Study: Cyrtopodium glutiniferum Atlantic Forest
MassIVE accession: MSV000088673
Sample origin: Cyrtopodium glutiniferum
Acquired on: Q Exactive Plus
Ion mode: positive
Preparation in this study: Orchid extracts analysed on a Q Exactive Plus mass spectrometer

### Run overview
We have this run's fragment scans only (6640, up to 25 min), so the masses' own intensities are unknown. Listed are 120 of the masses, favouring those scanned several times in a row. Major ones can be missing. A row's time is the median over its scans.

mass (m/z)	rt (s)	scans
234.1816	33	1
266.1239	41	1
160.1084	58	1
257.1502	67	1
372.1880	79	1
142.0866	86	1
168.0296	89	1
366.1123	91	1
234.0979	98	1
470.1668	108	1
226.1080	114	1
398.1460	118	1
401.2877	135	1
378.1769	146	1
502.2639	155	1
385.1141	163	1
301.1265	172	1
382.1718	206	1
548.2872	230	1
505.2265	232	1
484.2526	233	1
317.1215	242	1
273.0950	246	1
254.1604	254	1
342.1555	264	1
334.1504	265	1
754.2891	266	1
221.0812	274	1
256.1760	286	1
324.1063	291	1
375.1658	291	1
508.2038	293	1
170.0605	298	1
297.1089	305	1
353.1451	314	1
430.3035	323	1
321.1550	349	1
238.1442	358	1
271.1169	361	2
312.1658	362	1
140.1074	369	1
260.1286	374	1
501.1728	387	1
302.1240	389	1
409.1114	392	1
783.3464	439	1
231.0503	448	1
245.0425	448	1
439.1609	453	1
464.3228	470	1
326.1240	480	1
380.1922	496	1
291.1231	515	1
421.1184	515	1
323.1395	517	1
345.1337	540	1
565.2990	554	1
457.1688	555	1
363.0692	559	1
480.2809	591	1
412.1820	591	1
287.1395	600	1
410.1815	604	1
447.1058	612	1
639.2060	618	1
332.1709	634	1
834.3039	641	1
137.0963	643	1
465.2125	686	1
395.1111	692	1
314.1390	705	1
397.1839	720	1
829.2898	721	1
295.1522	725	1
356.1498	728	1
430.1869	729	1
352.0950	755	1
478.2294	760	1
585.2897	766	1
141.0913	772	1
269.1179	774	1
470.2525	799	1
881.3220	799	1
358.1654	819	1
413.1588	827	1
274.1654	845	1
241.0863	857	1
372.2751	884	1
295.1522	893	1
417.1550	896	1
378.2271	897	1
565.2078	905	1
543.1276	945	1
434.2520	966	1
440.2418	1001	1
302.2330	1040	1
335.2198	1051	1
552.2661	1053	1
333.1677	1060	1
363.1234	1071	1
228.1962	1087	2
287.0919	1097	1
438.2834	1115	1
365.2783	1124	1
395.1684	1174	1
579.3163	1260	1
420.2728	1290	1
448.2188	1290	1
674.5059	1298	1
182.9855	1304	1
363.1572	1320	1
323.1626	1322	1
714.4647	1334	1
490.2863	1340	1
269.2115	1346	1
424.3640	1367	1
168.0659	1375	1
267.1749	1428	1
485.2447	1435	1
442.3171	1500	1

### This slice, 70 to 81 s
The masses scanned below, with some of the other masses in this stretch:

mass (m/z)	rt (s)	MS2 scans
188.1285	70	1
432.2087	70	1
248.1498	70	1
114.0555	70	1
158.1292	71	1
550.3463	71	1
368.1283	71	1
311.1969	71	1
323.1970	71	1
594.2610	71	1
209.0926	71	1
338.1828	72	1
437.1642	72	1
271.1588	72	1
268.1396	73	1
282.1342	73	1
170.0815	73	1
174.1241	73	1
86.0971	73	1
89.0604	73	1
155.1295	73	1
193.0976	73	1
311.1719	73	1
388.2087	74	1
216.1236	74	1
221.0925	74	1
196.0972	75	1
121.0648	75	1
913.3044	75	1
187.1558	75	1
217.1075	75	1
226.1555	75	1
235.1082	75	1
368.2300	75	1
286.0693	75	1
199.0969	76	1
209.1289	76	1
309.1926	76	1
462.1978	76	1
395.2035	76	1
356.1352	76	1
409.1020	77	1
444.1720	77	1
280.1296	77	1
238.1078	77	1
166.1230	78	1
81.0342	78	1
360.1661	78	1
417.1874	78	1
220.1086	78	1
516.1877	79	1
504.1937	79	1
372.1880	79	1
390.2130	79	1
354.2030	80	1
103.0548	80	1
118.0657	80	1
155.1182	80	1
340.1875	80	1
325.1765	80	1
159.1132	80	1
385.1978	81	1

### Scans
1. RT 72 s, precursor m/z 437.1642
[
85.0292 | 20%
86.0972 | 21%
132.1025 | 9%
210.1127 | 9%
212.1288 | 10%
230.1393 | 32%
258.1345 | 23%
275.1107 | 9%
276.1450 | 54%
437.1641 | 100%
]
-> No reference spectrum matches. No formula scored well. Low-mass fragments fit 132.1025 C6H14NO2+, 86.0972 C5H12N+, 85.0292 C4H5O2+. Often a marker: 86.0972 (leucine or isoleucine immonium); isomers are possible.

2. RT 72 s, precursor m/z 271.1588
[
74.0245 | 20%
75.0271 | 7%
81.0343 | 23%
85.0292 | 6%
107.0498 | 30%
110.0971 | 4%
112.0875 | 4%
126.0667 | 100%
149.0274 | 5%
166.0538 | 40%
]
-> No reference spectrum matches. No formula scored well. Low-mass fragments fit 126.0667 C5H8N3O+, 107.0498 C7H7O+, 81.0343 C5H5O+.

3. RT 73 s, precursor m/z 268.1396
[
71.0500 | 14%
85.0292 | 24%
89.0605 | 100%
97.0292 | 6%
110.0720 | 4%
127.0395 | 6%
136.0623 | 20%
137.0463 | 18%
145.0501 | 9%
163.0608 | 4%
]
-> Likely formula C10H18O7 ([M+NH4]+, ion C10H22NO7+). Estimated probability 0.98.
Chance of each structure for C10H18O7 [M+NH4]+:
CC(=O)CCOC1OC(CO)C(O)C(O)C1O (in silico) (0.05)
3,4-epoxybutyl-alpha-glucopyranoside, OCC1OC(OCCC2CO2)C(O)C(O)C1O (0.04)
CC(=O)C(C)OC1OC(CO)C(O)C(O)C1O (in silico) (0.03)
not listed (0.88)
Fragment ions:
163.0608 C6H11O5+ (loss of C4H11NO2)
145.0501 C6H9O4+
127.0395 C6H7O3+
97.0292 C5H5O2+
89.0605 C4H9O2+ (loss of C6H13NO5)
85.0292 C4H5O2+
71.0500 C4H7O+ (loss of C6H15NO6)

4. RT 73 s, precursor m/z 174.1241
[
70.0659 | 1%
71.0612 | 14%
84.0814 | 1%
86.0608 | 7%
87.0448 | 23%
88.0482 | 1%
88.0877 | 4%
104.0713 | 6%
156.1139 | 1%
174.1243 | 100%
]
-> Likely formula C7H15N3O2 ([M+H]+, ion C7H16N3O2+). Estimated probability 0.92.
Chance of each structure for C7H15N3O2 [M+H]+:
4-[[amino(dimethylamino)methylidene]amino]butanoic acid, CN(C)C(N)=NCCCC(=O)O (0.14)
not listed (0.86)
Fragment ions:
174.1243 C7H16N3O2+ precursor
104.0713 C4H10NO2+ (loss of C3H6N2)
88.0877 C3H10N3+ (loss of C4H6O2)
87.0448 C4H7O2+ (loss of C3H9N3)
86.0608 C4H8NO+ (loss of C3H8N2O)
71.0612 C3H7N2+ (loss of C4H9NO2)

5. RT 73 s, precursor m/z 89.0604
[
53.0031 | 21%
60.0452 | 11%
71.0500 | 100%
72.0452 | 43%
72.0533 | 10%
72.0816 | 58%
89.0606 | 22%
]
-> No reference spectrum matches. No formula scored well. Precursor loses H2O to 71.0500. Low-mass fragments fit 71.0500 C4H7O+, 60.0452 C2H6NO+.

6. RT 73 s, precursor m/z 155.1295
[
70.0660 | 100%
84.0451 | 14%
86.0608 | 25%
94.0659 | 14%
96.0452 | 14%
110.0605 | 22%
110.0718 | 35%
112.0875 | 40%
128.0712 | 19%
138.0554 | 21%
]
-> Best ion formula, uncertain: C7H15N4+. This ion alone may not settle the call. Estimated probability 0.79.
Fragment ions:
112.0875 C5H10N3+ (loss of C2H5N)
110.0718 C5H8N3+ (loss of C2H7N)
94.0659 C6H8N+ (loss of CH7N3)
70.0660 C4H8N+ (loss of C3H7N3)

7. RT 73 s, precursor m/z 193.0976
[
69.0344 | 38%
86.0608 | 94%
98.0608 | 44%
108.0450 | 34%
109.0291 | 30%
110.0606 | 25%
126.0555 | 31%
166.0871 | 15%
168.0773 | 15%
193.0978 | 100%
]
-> Ion formula C10H13N2O2+; adduct and structure open. Estimated probability 0.99.
Fragment ions:
193.0978 C10H13N2O2+ precursor
166.0871 C9H12NO2+ (loss of HCN)
126.0555 C6H8NO2+ (loss of C4H5N)
110.0606 C6H8NO+ (loss of C4H5NO)
109.0291 C6H5O2+ (loss of C4H8N2)
108.0450 C6H6NO+ (loss of C4H7NO)
98.0608 C5H8NO+ (loss of C5H5NO)
86.0608 C4H8NO+ (loss of C6H5NO)
69.0344 C4H5O+ (loss of C6H8N2O)

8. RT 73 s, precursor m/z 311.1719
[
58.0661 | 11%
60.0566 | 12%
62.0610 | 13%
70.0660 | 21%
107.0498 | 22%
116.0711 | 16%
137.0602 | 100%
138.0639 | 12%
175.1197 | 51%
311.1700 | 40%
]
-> Likely formula C14H22N4O4 ([M+H]+, ion C14H23N4O4+). Estimated probability 0.83. Class: Carboxylic acids and derivatives.
Chance of each structure for C14H22N4O4 [M+H]+:
COc1cc(CNC(CCCNC(=N)N)C(=O)O)ccc1O (0.33)
COc1cc(CNC(=N)NCCCC(N)C(=O)O)ccc1O (0.09)
not listed (0.58)
Fragment ions:
311.1700 C14H23N4O4+ precursor
175.1197 C6H15N4O2+ (loss of C8H8O2)
137.0602 C8H9O2+ (loss of C6H14N4O2)
116.0711 C5H10NO2+ (loss of C9H13N3O2)
107.0498 C7H7O+
70.0660 C4H8N+
62.0610 C2H8NO+
58.0661 C3H8N+

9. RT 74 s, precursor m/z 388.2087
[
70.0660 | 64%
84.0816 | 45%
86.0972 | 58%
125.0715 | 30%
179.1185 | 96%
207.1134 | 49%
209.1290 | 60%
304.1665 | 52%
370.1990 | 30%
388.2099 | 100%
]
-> Best ion formula, uncertain: C17H30N3O7+. Estimated probability 0.53.
Chance of each structure for C17H29N3O7 [M+H]+:
O=C(CNCCCCC1NC(=O)C2CCCN2C1=O)C(O)C(O)C(O)CO (in silico) (0.14)
not listed (0.86)
Fragment ions:
388.2099 C17H30N3O7+ precursor
370.1990 C17H28N3O6+ (loss of H2O)
304.1665 C16H22N3O3+
209.1290 C11H17N2O2+ (loss of C6H13NO5)
207.1134 C11H15N2O2+ (loss of C6H15NO5)
179.1185 C10H15N2O+
125.0715 C6H9N2O+
86.0972 C5H12N+
84.0816 C5H10N+
70.0660 C4H8N+

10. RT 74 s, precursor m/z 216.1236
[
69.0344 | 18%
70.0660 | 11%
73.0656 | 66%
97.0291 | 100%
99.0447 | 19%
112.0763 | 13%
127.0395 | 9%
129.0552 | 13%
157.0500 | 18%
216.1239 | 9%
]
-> Ion formula C10H18NO4+; adduct and structure open. Estimated probability 0.97.
Fragment ions:
216.1239 C10H18NO4+ precursor
157.0500 C7H9O4+ (loss of C3H9N)
129.0552 C6H9O3+ (loss of C4H9NO)
127.0395 C6H7O3+ (loss of C4H11NO)
112.0763 C6H10NO+ (loss of C4H8O3)
99.0447 C5H7O2+ (loss of C5H11NO2)
97.0291 C5H5O2+ (loss of C5H13NO2)
73.0656 C4H9O+ (loss of C6H9NO3)
70.0660 C4H8N+ (loss of C6H10O4)
69.0344 C4H5O+ (loss of C6H13NO3)

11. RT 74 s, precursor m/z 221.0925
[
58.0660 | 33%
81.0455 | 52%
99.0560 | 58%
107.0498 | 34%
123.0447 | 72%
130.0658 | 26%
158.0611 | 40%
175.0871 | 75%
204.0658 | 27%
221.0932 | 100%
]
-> Likely formula C11H12N2O3 ([M+H]+, ion C11H13N2O3+). Estimated probability 0.83.
Fragment ions:
221.0932 C11H13N2O3+ precursor
204.0658 C11H10NO3+ (loss of NH3)
175.0871 C10H11N2O+ (loss of CH2O2)
158.0611 C10H8NO+ (loss of CH5NO2)
130.0658 C9H8N+ (loss of C2H5NO3)
123.0447 C7H7O2+ (loss of C4H6N2O)
107.0498 C7H7O+ (loss of C4H6N2O2)
99.0560 C4H7N2O+ (loss of C7H6O2)
81.0455 C4H5N2+ (loss of C7H8O3)
58.0660 C3H8N+ (loss of C8H5NO3)

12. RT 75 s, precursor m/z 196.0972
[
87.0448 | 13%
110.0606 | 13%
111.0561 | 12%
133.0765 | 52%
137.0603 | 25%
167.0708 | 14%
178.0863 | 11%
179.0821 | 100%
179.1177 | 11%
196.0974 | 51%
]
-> Likely formula C10H13NO3 ([M+H]+, ion C10H14NO3+). Some main peaks are unassigned, so the spectrum may be mixed.

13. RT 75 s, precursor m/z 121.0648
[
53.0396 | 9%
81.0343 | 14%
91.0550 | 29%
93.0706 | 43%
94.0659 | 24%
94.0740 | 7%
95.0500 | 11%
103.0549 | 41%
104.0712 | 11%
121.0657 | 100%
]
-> Ion formula C8H9O+; adduct and structure open. Estimated probability 1.00.
Fragment ions:
121.0657 C8H9O+ precursor
103.0549 C8H7+ (loss of H2O)
95.0500 C6H7O+ (loss of C2H2)
93.0706 C7H9+ (loss of CO)
91.0550 C7H7+ (loss of CH2O)
81.0343 C5H5O+ (loss of C3H4)
53.0396 C4H5+ (loss of C4H4O)

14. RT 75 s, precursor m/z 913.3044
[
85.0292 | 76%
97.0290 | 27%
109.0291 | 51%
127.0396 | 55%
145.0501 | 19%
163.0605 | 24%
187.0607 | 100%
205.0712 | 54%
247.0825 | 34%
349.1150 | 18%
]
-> Best ion formula, uncertain: C34H57O28+. Estimated probability 0.82. Class: Organooxygen compounds.
Fragment ions:
349.1150 C14H21O10+
247.0825 C10H15O7+
205.0712 C8H13O6+
187.0607 C8H11O5+
163.0605 C6H11O5+
145.0501 C6H9O4+
127.0396 C6H7O3+
109.0291 C6H5O2+
97.0290 C5H5O2+
85.0292 C4H5O2+

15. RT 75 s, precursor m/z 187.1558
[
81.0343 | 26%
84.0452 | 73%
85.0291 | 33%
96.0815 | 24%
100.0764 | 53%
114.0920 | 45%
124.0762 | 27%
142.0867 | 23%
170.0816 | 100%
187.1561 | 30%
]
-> Best ion formula, uncertain: C8H19N4O+. The call may need more than this one scan. Estimated probability 0.83.
Fragment ions:
187.1561 C8H19N4O+ precursor
114.0920 C6H12NO+ (loss of C2H7N3)
100.0764 C5H10NO+ (loss of C3H9N3)
96.0815 C6H10N+ (loss of C2H9N3O)
84.0452 C4H6NO+ (loss of C4H13N3)
81.0343 C5H5O+

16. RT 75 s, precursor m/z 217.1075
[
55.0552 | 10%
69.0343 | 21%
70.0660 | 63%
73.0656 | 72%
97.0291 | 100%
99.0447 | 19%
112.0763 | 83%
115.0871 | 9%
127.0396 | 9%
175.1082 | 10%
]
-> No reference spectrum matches. No formula scored well. Low-mass fragments fit 127.0396 C6H7O3+, 115.0871 C5H11N2O+, 112.0763 C6H10NO+, 99.0447 C5H7O2+, 97.0291 C5H5O2+, 73.0656 C4H9O+, 70.0660 C4H8N+. Often a marker: 70.0660 (proline immonium); isomers are possible.

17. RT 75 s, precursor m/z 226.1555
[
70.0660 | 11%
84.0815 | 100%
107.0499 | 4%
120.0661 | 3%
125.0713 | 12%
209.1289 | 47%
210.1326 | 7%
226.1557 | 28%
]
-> Ion formula C11H20N3O2+; adduct and structure open. Estimated probability 0.97. Class: Carboxylic acids and derivatives.
Fragment ions:
226.1557 C11H20N3O2+ precursor
209.1289 C11H17N2O2+ (loss of NH3)
125.0713 C6H9N2O+ (loss of C5H11NO)
84.0815 C5H10N+ (loss of C6H10N2O2)
70.0660 C4H8N+ (loss of C7H12N2O2)

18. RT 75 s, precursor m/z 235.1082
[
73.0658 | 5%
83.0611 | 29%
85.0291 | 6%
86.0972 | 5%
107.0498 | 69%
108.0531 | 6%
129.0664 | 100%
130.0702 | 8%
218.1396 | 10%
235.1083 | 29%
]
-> Likely formula C12H14N2O3 ([M+H]+, ion C12H15N2O3+). Estimated probability 0.77. Class: Carboxylic acids and derivatives.
Fragment ions:
235.1083 C12H15N2O3+ precursor
129.0664 C5H9N2O2+ (loss of C7H6O)
107.0498 C7H7O+ (loss of C5H8N2O2)
85.0291 C4H5O2+ (loss of C8H10N2O)
83.0611 C4H7N2+ (loss of C8H8O3)
73.0658 C4H9O+ (loss of C8H6N2O2)

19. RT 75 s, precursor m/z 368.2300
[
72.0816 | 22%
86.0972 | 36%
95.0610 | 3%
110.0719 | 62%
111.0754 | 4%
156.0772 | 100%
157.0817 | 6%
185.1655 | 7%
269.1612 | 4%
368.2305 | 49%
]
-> Likely formula C17H29N5O4 ([M+H]+, ion C17H30N5O4+). Estimated probability 0.98. Class: Polypeptides.
Fragment ions:
368.2305 C17H30N5O4+ precursor
185.1655 C10H21N2O+ (loss of C7H9N3O3)
156.0772 C6H10N3O2+
110.0719 C5H8N3+
86.0972 C5H12N+
72.0816 C4H10N+

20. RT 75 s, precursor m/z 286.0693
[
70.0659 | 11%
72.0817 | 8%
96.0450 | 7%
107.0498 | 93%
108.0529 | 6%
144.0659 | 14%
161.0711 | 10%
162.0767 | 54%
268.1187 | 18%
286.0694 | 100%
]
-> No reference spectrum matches. Candidate ion formulas, none certain: C8H17NO8P+ 0.51. Under C8H17NO8P+: fragment formulas: 162.0767 C6H12NO4+, 144.0659 C6H10NO3+, 107.0498 C7H7O+, 96.0450 C5H6NO+, 72.0817 C4H10N+, 70.0659 C4H8N+.

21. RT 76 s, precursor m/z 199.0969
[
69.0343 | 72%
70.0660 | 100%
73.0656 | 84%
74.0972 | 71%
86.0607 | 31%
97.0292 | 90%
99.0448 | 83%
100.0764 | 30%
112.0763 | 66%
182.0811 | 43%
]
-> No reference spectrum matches. No formula scored well. Low-mass fragments fit 99.0448 C5H7O2+, 97.0292 C5H5O2+, 73.0656 C4H9O+, 70.0660 C4H8N+, 69.0343 C4H5O+. Often a marker: 70.0660 (proline immonium); isomers are possible.

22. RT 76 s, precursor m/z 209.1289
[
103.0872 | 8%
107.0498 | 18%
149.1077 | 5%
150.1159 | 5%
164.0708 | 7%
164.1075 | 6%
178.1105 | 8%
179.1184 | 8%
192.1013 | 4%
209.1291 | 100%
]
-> Ion formula C11H17N2O2+; adduct and structure open. Estimated probability 0.96.
Fragment ions:
209.1291 C11H17N2O2+ precursor
179.1184 C10H15N2O+ (loss of CH2O)
178.1105 C10H14N2O+•
164.1075 C10H14NO+ (loss of CH3NO)
164.0708 C9H10NO2+ (loss of C2H7N)
150.1159 C9H14N2+•
149.1077 C9H13N2+ (loss of C2H4O2)
107.0498 C7H7O+ (loss of C4H10N2O)
103.0872 C4H11N2O+ (loss of C7H6O)

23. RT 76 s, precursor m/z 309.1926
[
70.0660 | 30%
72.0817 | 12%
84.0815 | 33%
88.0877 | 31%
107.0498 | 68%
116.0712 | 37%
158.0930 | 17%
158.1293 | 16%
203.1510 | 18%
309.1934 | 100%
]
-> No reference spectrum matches. Candidate ion formulas, none certain: C15H25N4O3+ 0.68. Under C15H25N4O3+: fragments: 203.1510 C8H19N4O2+, 158.1293 C7H16N3O+, 158.0930 C6H12N3O2+, 116.0712 C5H10NO2+, 107.0498 C7H7O+, 88.0877 C3H10N3+, 84.0815 C5H10N+, 72.0817 C4H10N+, 70.0660 C4H8N+.

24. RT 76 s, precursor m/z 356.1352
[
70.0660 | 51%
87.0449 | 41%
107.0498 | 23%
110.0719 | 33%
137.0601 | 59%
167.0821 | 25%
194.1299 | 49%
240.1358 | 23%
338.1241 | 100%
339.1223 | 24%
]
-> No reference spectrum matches. No formula scored well. Low-mass fragments fit 167.0821 C8H11N2O2+, 110.0719 C5H8N3+, 107.0498 C7H7O+, 87.0449 C4H7O2+. Often a marker: 110.0719 (histidine immonium); isomers are possible.

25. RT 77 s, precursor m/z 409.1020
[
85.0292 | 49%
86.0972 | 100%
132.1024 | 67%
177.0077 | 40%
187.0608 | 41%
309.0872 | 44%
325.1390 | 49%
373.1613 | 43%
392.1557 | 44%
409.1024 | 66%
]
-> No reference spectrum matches. No formula scored well. Low-mass fragments fit 132.1024 C6H14NO2+, 86.0972 C5H12N+, 85.0292 C4H5O2+. Often a marker: 86.0972 (leucine or isoleucine immonium); isomers are possible.

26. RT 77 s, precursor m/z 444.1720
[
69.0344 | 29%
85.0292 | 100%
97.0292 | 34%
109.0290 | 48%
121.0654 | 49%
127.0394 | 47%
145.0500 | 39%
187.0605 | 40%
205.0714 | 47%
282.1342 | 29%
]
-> Ion formula C16H30NO13+; adduct and structure open. Estimated probability 0.98.
Fragment ions:
282.1342 C14H20NO5+
205.0714 C8H13O6+
187.0605 C8H11O5+
145.0500 C6H9O4+
127.0394 C6H7O3+
121.0654 C8H9O+
109.0290 C6H5O2+
97.0292 C5H5O2+
85.0292 C4H5O2+
69.0344 C4H5O+

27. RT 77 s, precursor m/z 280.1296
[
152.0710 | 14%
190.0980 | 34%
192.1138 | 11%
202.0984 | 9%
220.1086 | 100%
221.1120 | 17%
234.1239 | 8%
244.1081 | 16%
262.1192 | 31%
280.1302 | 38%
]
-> Likely formula C13H17N3O4 ([M+H]+, ion C13H18N3O4+). Estimated probability 0.83.
Fragment ions:
280.1302 C13H18N3O4+ precursor
262.1192 C13H16N3O3+ (loss of H2O)
220.1086 C11H14N3O2+ (loss of C2H4O2)
202.0984 C11H12N3O+ (loss of C2H6O3)
192.1138 C10H14N3O+ (loss of C3H4O3)
190.0980 C10H12N3O+ (loss of C3H6O3)
152.0710 C8H10NO2+ (loss of C5H8N2O2)

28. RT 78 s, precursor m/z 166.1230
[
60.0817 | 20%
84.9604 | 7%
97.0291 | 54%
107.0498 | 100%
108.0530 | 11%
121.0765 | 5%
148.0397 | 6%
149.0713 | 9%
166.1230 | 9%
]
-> Ion formula C10H16NO+; adduct and structure open. Estimated probability 1.00.
Fragment ions:
166.1230 C10H16NO+ precursor
107.0498 C7H7O+ (loss of C3H9N)
60.0817 C3H10N+ (loss of C7H6O)

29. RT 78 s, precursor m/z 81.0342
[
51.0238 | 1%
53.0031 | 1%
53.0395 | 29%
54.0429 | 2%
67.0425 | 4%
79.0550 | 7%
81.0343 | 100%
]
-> Best ion formula, uncertain: C5H5O+. Estimated probability 0.75.
Fragment ions:
81.0343 C5H5O+ precursor
53.0395 C4H5+ (loss of CO)
51.0238 C4H3+ (loss of CH2O)

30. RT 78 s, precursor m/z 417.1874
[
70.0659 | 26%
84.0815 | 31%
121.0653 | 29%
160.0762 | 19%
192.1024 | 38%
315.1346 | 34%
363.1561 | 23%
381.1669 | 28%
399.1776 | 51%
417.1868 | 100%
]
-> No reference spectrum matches. No formula scored well. Precursor loses H2O to 399.1776, 2 H2O to 381.1669, 3 H2O to 363.1561. Low-mass fragments fit 160.0762 C10H10NO+, 121.0653 C8H9O+, 84.0815 C5H10N+, 70.0659 C4H8N+. Often a marker: 84.0815 (lysine or pipecolate immonium), 70.0659 (proline immonium); isomers are possible.

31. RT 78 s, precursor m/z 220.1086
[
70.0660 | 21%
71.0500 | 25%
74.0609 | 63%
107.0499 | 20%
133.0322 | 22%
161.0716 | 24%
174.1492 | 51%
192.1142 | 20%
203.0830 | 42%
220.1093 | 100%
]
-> Best ion formula, uncertain: C11H14N3O2+. Estimated probability 0.77.
Fragment ions:
220.1093 C11H14N3O2+ precursor
203.0830 C11H11N2O2+ (loss of NH3)
192.1142 C10H14N3O+ (loss of CO)
161.0716 C9H9N2O+ (loss of C2H5NO)
107.0499 C7H7O+ (loss of C4H7N3O)
74.0609 C3H8NO+ (loss of C8H6N2O)
71.0500 C4H7O+ (loss of C7H7N3O)
70.0660 C4H8N+ (loss of C7H6N2O2)

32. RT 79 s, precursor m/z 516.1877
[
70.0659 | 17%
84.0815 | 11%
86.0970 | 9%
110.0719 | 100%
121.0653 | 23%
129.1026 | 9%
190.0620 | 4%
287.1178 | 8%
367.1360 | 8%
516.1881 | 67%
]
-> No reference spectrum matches. No formula scored well. Low-mass fragments fit 129.1026 C6H13N2O+, 121.0653 C8H9O+, 110.0719 C5H8N3+, 86.0970 C5H12N+, 84.0815 C5H10N+, 70.0659 C4H8N+. Often a marker: 110.0719 (histidine immonium), 70.0659 (proline immonium); isomers are possible.

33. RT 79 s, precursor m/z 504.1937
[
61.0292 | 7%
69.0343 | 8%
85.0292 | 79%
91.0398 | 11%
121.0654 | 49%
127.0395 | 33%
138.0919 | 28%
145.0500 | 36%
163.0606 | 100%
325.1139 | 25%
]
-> Best ion formula, uncertain: C18H34NO15+. Estimated probability 0.79.
Fragment ions:
325.1139 C12H21O10+ (loss of C6H13NO5)
163.0606 C6H11O5+
145.0500 C6H9O4+
127.0395 C6H7O3+
121.0654 C8H9O+
91.0398 C3H7O3+
85.0292 C4H5O2+
69.0343 C4H5O+
61.0292 C2H5O2+

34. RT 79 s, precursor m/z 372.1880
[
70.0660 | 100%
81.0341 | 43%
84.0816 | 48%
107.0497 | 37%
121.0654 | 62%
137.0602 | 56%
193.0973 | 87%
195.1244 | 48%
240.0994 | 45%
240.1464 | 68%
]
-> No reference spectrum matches. No formula scored well. Precursor loses C5H8O4 to 240.1464. Low-mass fragments fit 121.0654 C8H9O+, 107.0497 C7H7O+, 84.0816 C5H10N+, 81.0341 C5H5O+. Often a marker: 84.0816 (lysine or pipecolate immonium); isomers are possible.

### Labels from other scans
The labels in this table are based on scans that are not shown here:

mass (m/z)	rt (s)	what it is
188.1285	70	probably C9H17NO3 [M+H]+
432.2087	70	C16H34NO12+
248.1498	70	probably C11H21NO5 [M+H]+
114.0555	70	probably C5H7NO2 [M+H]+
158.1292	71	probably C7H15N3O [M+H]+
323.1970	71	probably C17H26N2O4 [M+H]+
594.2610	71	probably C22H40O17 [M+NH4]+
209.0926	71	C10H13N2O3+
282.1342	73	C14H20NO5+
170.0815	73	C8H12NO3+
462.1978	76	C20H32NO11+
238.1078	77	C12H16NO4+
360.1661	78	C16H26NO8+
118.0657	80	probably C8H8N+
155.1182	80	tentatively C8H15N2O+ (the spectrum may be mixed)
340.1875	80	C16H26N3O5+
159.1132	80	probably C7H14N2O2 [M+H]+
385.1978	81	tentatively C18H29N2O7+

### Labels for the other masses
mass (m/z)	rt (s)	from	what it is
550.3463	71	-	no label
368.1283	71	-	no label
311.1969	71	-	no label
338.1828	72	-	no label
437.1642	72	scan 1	no label
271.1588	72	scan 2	no label
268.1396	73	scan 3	probably C10H18O7 [M+NH4]+
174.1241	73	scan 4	probably C7H15N3O2 [M+H]+
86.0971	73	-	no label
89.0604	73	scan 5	no label
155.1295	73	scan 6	tentatively C7H15N4+
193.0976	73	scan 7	C10H13N2O2+
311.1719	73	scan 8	probably C14H22N4O4 [M+H]+
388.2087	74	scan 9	tentatively C17H30N3O7+
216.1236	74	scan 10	C10H18NO4+
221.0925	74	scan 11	probably C11H12N2O3 [M+H]+
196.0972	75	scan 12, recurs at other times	probably C10H13NO3 [M+H]+ (the spectrum may be mixed) (perhaps background, or a peak's tail)
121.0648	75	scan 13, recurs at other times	C8H9O+ (perhaps background, or a peak's tail)
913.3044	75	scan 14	tentatively C34H57O28+
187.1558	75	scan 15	tentatively C8H19N4O+
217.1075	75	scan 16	no label
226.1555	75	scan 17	C11H20N3O2+
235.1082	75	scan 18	probably C12H14N2O3 [M+H]+
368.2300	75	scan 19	probably C17H29N5O4 [M+H]+
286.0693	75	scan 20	no label
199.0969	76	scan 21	no label
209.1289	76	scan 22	C11H17N2O2+
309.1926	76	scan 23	no label
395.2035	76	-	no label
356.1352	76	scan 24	no label
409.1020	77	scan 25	no label
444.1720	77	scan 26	C16H30NO13+
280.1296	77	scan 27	probably C13H17N3O4 [M+H]+
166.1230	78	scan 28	C10H16NO+
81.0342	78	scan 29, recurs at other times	tentatively C5H5O+ (perhaps background, or a peak's tail)
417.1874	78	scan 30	no label
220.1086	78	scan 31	tentatively C11H14N3O2+
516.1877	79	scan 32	no label
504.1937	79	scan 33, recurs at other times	tentatively C18H34NO15+ (perhaps background, or a peak's tail)
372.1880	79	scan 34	no label
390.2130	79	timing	probably [M+Na]+ of the molecule that gives 368.2300 (C17H29N5O4)
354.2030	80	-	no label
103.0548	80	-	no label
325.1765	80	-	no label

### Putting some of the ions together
- At 75 s, 2 masses probably come from one molecule, C17H29N5O4: 368.2300 [M+H]+ and 390.2130 [M+Na]+.